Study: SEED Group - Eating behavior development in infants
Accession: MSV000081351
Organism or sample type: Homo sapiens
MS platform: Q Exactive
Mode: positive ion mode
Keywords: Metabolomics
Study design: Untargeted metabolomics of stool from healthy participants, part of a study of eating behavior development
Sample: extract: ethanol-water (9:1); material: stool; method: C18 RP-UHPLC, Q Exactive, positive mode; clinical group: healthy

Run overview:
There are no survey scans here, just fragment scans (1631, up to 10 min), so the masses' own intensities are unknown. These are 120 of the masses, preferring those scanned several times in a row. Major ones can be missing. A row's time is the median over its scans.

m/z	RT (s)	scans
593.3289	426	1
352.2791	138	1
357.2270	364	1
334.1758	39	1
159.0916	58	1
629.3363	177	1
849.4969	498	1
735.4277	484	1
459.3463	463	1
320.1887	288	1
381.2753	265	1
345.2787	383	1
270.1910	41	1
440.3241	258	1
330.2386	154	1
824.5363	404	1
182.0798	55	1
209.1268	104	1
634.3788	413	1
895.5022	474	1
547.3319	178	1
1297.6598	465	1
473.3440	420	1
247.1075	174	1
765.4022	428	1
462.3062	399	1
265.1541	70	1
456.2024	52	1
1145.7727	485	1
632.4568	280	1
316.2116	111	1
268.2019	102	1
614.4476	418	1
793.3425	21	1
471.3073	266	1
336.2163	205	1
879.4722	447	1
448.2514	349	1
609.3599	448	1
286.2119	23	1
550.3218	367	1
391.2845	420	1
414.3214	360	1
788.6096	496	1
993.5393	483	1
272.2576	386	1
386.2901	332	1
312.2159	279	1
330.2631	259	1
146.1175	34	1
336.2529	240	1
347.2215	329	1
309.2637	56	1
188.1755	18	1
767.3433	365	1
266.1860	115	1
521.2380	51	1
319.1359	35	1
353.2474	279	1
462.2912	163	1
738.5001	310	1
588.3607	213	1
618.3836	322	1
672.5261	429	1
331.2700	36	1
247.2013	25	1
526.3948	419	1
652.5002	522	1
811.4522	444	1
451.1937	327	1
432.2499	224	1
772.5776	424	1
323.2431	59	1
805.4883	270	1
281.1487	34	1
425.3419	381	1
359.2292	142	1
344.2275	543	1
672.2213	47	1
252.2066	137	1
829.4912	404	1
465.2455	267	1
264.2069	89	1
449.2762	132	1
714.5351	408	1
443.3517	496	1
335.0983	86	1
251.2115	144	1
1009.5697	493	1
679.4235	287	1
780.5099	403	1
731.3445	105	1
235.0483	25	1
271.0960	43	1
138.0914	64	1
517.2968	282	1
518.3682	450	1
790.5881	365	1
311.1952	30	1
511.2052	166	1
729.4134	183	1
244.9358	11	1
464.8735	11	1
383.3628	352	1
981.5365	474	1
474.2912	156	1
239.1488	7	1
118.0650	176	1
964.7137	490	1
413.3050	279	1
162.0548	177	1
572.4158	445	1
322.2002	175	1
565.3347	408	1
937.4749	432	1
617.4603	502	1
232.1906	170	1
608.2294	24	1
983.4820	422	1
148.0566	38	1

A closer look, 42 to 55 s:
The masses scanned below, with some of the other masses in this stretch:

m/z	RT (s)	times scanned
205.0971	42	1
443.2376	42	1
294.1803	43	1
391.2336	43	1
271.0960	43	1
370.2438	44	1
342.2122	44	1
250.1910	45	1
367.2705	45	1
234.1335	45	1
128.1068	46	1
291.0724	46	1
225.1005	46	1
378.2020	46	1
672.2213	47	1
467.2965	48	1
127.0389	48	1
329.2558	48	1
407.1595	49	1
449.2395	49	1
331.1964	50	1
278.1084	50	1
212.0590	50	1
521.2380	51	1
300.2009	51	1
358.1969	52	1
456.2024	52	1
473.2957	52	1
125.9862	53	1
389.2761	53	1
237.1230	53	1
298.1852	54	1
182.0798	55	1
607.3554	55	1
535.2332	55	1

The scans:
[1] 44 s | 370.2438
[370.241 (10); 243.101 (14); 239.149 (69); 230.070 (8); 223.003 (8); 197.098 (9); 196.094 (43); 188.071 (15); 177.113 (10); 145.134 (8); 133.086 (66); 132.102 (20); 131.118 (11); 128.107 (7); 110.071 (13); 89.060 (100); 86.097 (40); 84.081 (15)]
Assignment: Tentative composition C17H32N5O4+. This ion alone may not settle the call.
Peak formulas, by exact mass:
84.081 C5H10N+
86.097 C5H12N+
110.071 C5H8N3+
128.107 C7H14NO+
131.118 C6H15N2O+
132.102 C6H14NO2+
145.134 C7H17N2O+
188.071 C11H10NO2+
196.094 C8H12N4O2+•
370.241 precursor

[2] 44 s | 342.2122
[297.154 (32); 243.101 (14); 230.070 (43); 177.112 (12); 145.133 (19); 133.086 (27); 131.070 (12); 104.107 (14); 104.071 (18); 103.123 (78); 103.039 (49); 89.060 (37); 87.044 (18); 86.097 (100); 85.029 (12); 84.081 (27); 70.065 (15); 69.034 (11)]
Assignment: Tentative composition C14H32NO8+.
Peak formulas, by exact mass:
69.034 C4H5O+
85.029 C4H5O2+
87.044 C4H7O2+
89.060 C4H9O2+
103.039 C4H7O3+
131.070 C6H11O3+
177.112 C8H17O4+
297.154 C12H25O8+ (C2H7N lost)

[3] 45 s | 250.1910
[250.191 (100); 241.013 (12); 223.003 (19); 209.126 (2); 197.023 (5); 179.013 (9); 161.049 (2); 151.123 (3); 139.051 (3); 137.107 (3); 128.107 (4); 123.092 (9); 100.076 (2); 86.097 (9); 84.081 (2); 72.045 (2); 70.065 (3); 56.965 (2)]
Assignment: Ion formula C14H24N3O+; adduct and structure open. A better scan would help confirm this.

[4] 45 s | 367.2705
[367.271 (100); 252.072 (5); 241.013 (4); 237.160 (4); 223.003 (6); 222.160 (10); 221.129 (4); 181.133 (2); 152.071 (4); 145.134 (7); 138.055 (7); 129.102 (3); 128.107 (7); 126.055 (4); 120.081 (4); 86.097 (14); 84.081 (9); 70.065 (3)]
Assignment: Fragments with one fitting formula: 145.134 C7H17N2O+, 138.055 C7H8NO2+, 129.102 C6H13N2O+, 120.081 C8H10N+, 86.097 C5H12N+, 84.081 C5H10N+, 70.065 C4H8N+. Ranked ion formulas (unconfirmed): C19H35N4O3+, score 0.11.

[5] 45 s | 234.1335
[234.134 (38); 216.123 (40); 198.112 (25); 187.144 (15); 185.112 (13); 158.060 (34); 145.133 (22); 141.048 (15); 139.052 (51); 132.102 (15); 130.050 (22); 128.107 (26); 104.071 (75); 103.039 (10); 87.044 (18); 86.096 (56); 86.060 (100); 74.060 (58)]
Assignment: Tentatively Hopantenic acid, CC(C)(CO)C(O)C(=O)NCCCC(=O)O or a related isomer (C10H19NO5, [M+H]+).
Possible structures for C10H19NO5 [M+H]+ (probability):
Hopantenic acid, CC(C)(CO)C(O)C(=O)NCCCC(=O)O 25%
not listed 75%
Peak formulas, by exact mass:
74.060 C3H8NO+
86.060 C4H8NO+
86.096 C5H12N+
87.044 C4H7O2+
103.039 C4H7O3+
104.071 C4H10NO2+
128.107 C7H14NO+
130.050 C5H8NO3+
132.102 C6H14NO2+
198.112 C10H16NO3+ (2 H2O lost)
216.123 C10H18NO4+ (H2O lost)
234.134 precursor

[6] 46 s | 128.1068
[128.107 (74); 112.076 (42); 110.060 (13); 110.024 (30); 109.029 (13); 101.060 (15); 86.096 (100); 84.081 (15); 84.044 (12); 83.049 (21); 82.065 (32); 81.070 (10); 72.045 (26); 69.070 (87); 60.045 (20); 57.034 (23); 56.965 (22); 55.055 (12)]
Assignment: Ion formula C7H14NO+; adduct and structure open.
Peak formulas, by exact mass:
55.055 C4H7+ (C3H7NO lost)
57.034 C3H5O+ (C4H9N lost)
60.045 C2H6NO+ (C5H8 lost)
69.070 C5H9+ (C2H5NO lost)
72.045 C3H6NO+ (C4H8 lost)
81.070 C6H9+ (CH5NO lost)
82.065 C5H8N+ (C2H6O lost)
83.049 C5H7O+ (C2H7N lost)
84.044 C4H6NO+ (C3H8 lost)
84.081 C5H10N+ (C2H4O lost)
86.096 C5H12N+ (C2H2O lost)
112.076 C6H10NO+ (CH4 lost)
128.107 precursor

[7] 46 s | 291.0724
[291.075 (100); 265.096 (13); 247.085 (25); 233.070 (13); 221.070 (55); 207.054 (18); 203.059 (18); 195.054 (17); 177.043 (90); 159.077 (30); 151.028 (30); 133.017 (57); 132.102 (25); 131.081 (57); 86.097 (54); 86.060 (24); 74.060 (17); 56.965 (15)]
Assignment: Likely calcium adduct ion: CaC8H20O7Na+.

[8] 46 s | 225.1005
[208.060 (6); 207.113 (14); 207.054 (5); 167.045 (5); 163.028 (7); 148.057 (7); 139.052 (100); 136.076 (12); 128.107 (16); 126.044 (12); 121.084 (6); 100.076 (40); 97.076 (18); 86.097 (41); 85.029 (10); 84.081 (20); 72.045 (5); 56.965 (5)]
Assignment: Mass differences fit C2H8NO4P to 84.081. Fragments with one fitting formula: 136.076 C8H10NO+, 97.076 C5H9N2+, 86.097 C5H12N+, 84.081 C5H10N+.

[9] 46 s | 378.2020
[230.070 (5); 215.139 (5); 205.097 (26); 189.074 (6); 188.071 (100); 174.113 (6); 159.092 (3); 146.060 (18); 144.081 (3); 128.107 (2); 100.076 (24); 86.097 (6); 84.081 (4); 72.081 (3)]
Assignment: Ion C19H28N3O5+, likely [M+H]+ of C19H27N3O5; structure open. A better scan would help confirm this.
Possible structures for C19H27N3O5 [M+H]+ (probability):
Val-Tyr-Pro, CC(C)C(N)C(=O)NC(Cc1ccc(O)cc1)C(=O)N1CCCC1C(=O)O 22%
Tyr-Val-Pro, CC(C)C(NC(=O)C(N)Cc1ccc(O)cc1)C(=O)N1CCCC1C(=O)O 16%
not listed 62%
Peak formulas, by exact mass:
86.097 C5H12N+
100.076 C5H10NO+
146.060 C9H8NO+
174.113 C8H16NO3+
188.071 C11H10NO2+
205.097 C11H13N2O2+
215.139 C10H19N2O3+

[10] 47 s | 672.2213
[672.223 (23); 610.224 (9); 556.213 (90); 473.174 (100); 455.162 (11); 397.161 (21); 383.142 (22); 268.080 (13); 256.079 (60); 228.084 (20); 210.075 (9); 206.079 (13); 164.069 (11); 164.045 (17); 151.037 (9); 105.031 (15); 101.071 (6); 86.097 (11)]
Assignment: Fragments with one fitting formula: 101.071 C4H9N2O+, 86.097 C5H12N+.

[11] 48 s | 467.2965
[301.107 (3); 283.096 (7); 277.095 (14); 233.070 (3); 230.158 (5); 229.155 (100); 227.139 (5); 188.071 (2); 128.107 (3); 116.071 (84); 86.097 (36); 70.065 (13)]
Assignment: Fragments with one fitting formula: 116.071 C5H10NO2+, 86.097 C5H12N+, 70.065 C4H8N+. Ranked ion formulas (unconfirmed): C21H43N2O9+, score 0.11.

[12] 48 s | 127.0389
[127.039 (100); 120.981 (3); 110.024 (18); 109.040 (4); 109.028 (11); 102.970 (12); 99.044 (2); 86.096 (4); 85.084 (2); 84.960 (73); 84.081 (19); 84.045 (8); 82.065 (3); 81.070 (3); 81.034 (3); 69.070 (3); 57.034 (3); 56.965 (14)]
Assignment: Mass differences fit H2O to 109.028.

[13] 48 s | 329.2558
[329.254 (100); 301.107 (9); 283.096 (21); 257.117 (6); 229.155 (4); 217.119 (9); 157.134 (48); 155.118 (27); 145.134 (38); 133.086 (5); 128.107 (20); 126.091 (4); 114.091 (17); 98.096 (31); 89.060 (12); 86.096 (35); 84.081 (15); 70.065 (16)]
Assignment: Fragments with one fitting formula: 157.134 C8H17N2O+, 98.096 C6H12N+, 89.060 C4H9O2+, 86.096 C5H12N+, 84.081 C5H10N+, 70.065 C4H8N+.

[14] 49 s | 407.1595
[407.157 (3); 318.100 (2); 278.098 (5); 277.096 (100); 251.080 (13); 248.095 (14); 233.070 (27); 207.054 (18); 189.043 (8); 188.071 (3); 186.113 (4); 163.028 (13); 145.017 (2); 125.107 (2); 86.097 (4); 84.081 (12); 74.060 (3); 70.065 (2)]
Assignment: Fragments with one fitting formula: 84.081 C5H10N+. Ranked ion formulas (unconfirmed): C15H27N4O7S+, score 0.14.

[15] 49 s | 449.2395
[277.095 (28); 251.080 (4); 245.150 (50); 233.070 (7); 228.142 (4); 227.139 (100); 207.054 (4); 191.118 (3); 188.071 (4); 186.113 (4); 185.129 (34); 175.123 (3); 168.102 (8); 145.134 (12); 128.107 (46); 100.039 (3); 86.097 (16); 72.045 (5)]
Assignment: Fragments with one fitting formula: 86.097 C5H12N+. Ranked ion formulas (unconfirmed): C22H33N4O6+, score 0.15.

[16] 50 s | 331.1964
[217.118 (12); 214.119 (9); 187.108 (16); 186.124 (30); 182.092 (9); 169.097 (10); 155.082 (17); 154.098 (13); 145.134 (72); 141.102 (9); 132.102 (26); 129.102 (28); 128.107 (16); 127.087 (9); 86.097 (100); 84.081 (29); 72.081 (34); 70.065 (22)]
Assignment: Tentatively Asn-Val-Val, CC(C)C(NC(=O)C(NC(=O)C(N)CC(N)=O)C(C)C)C(=O)O or a related isomer (C14H26N4O5, [M+H]+). A better scan would help confirm this.
Possible structures for C14H26N4O5 [M+H]+ (probability):
Asn-Val-Val, CC(C)C(NC(=O)C(NC(=O)C(N)CC(N)=O)C(C)C)C(=O)O 30%
not listed 70%
Peak formulas, by exact mass:
70.065 C4H8N+
72.081 C4H10N+
84.081 C5H10N+
86.097 C5H12N+
127.087 C6H11N2O+
128.107 C7H14NO+
129.102 C6H13N2O+
132.102 C6H14NO2+
141.102 C7H13N2O+
145.134 C7H17N2O+
154.098 C7H12N3O+
155.082 C7H11N2O2+
169.097 C8H13N2O2+
182.092 C8H12N3O2+
186.124 C8H16N3O2+
187.108 C8H15N2O3+
214.119 C9H16N3O3+
217.118 C9H17N2O4+

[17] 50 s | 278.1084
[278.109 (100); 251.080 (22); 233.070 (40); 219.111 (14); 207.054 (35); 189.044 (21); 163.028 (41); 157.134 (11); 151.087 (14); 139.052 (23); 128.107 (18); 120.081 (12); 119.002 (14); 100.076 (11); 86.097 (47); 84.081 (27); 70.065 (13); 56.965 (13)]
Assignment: Fragments with one fitting formula: 151.087 C8H11N2O+, 70.065 C4H8N+.

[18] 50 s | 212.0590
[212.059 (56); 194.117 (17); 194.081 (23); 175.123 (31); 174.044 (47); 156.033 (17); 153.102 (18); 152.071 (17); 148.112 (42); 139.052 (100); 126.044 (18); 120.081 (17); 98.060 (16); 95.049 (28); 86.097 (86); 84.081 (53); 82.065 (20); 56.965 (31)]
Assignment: Fragments with one fitting formula: 120.081 C8H10N+, 86.097 C5H12N+, 84.081 C5H10N+, 82.065 C5H8N+.

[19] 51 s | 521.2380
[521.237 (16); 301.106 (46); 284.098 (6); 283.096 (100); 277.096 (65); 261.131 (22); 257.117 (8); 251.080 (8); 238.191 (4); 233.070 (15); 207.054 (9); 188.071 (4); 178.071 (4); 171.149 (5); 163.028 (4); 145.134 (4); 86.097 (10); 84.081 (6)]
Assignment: Tentative composition C20H37N6O8S+. This spectrum alone may not be enough to confirm it.
Peak formulas, by exact mass:
84.081 C5H10N+
86.097 C5H12N+
171.149 C9H19N2O+
188.071 C11H10NO2+
207.054 C5H11N4O3S+
251.080 C7H15N4O4S+
277.096 C9H17N4O4S+
521.237 precursor

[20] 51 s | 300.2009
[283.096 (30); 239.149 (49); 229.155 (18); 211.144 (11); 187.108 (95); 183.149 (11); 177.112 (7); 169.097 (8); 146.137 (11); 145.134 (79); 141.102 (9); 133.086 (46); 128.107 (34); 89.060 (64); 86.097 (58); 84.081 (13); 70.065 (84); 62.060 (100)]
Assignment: Tentative composition C12H30NO7+.
Peak formulas, by exact mass:
89.060 C4H9O2+
239.149 C10H23O6+ (C2H7NO lost)

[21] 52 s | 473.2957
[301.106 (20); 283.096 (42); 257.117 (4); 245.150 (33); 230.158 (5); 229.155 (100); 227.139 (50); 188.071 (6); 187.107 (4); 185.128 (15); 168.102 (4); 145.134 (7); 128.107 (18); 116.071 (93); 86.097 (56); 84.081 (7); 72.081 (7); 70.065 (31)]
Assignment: Tentative composition C22H41N4O7+. This spectrum alone may not be enough to confirm it.
Peak formulas, by exact mass:
70.065 C4H8N+
72.081 C4H10N+
84.081 C5H10N+
86.097 C5H12N+
116.071 C5H10NO2+
128.107 C7H14NO+
145.134 C7H17N2O+
185.128 C9H17N2O2+
188.071 C11H10NO2+
227.139 C11H19N2O3+
229.155 C11H21N2O3+
245.150 C11H21N2O4+
257.117 C16H17O3+

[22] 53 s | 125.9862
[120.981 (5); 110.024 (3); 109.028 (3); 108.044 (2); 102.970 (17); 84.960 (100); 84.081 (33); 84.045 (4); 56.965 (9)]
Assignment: Reads as inorganic or metal-containing ion.

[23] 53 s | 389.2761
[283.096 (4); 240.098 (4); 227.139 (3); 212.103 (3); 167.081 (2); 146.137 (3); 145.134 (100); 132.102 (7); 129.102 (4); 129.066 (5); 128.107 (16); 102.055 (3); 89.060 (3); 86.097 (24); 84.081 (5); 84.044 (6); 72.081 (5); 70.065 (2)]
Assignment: Fragments with one fitting formula: 145.134 C7H17N2O+, 129.066 C5H9N2O2+, 86.097 C5H12N+, 84.044 C4H6NO+. Ranked ion formulas (unconfirmed): C18H37N4O5+, score 0.40.

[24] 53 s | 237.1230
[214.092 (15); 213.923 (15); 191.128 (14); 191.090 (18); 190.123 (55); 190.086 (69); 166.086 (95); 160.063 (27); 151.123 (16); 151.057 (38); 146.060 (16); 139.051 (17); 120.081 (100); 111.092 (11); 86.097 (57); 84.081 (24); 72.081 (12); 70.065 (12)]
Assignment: Ion C12H17N2O3+, likely [M+H]+ of C12H16N2O3; structure open.
Possible structures for C12H16N2O3 [M+H]+ (probability):
beta-Ala-Phe, NCCC(=O)NC(Cc1ccccc1)C(=O)O 7%
Ala-phe, CC(N)C(=O)NC(Cc1ccccc1)C(=O)O 5%
not listed 88%
Peak formulas, by exact mass:
70.065 C4H8N+
72.081 C4H10N+
84.081 C5H10N+
86.097 C5H12N+
111.092 C6H11N2+
120.081 C8H10N+
146.060 C9H8NO+ (C3H9NO2 lost)
151.123 C9H15N2+ (C3H2O3 lost)
160.063 C9H8N2O+•
166.086 C9H12NO2+ (C3H5NO lost)
190.086 C11H12NO2+ (CH5NO lost)

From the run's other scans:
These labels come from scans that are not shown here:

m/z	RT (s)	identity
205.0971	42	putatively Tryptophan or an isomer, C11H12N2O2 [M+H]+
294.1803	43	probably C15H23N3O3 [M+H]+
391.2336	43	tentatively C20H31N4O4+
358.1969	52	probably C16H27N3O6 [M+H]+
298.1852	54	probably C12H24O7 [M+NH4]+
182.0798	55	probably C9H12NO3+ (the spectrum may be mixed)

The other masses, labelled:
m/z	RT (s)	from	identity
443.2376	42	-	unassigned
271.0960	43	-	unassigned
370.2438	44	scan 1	tentatively C17H32N5O4+
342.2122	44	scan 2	tentatively C14H32NO8+
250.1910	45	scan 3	probably C14H24N3O+
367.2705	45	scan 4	unassigned
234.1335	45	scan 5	tentatively Hopantenic acid or an isomer, C10H19NO5 [M+H]+
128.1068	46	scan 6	C7H14NO+
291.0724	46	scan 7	probably a calcium adduct ion
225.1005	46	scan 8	unassigned
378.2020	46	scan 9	probably C19H27N3O5 [M+H]+
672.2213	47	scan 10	unassigned
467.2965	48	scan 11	unassigned
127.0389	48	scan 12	unassigned
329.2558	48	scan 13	unassigned
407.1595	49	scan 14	unassigned
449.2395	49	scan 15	unassigned
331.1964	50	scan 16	tentatively Asn-Val-Val or an isomer, C14H26N4O5 [M+H]+
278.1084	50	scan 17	unassigned
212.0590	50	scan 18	unassigned
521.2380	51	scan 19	tentatively C20H37N6O8S+
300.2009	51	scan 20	tentatively C12H30NO7+
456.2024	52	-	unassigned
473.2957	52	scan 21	tentatively C22H41N4O7+
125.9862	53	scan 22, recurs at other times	probably an inorganic or metal-containing ion (perhaps background, or a peak's tail)
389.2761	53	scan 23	unassigned
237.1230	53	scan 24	probably C12H16N2O3 [M+H]+
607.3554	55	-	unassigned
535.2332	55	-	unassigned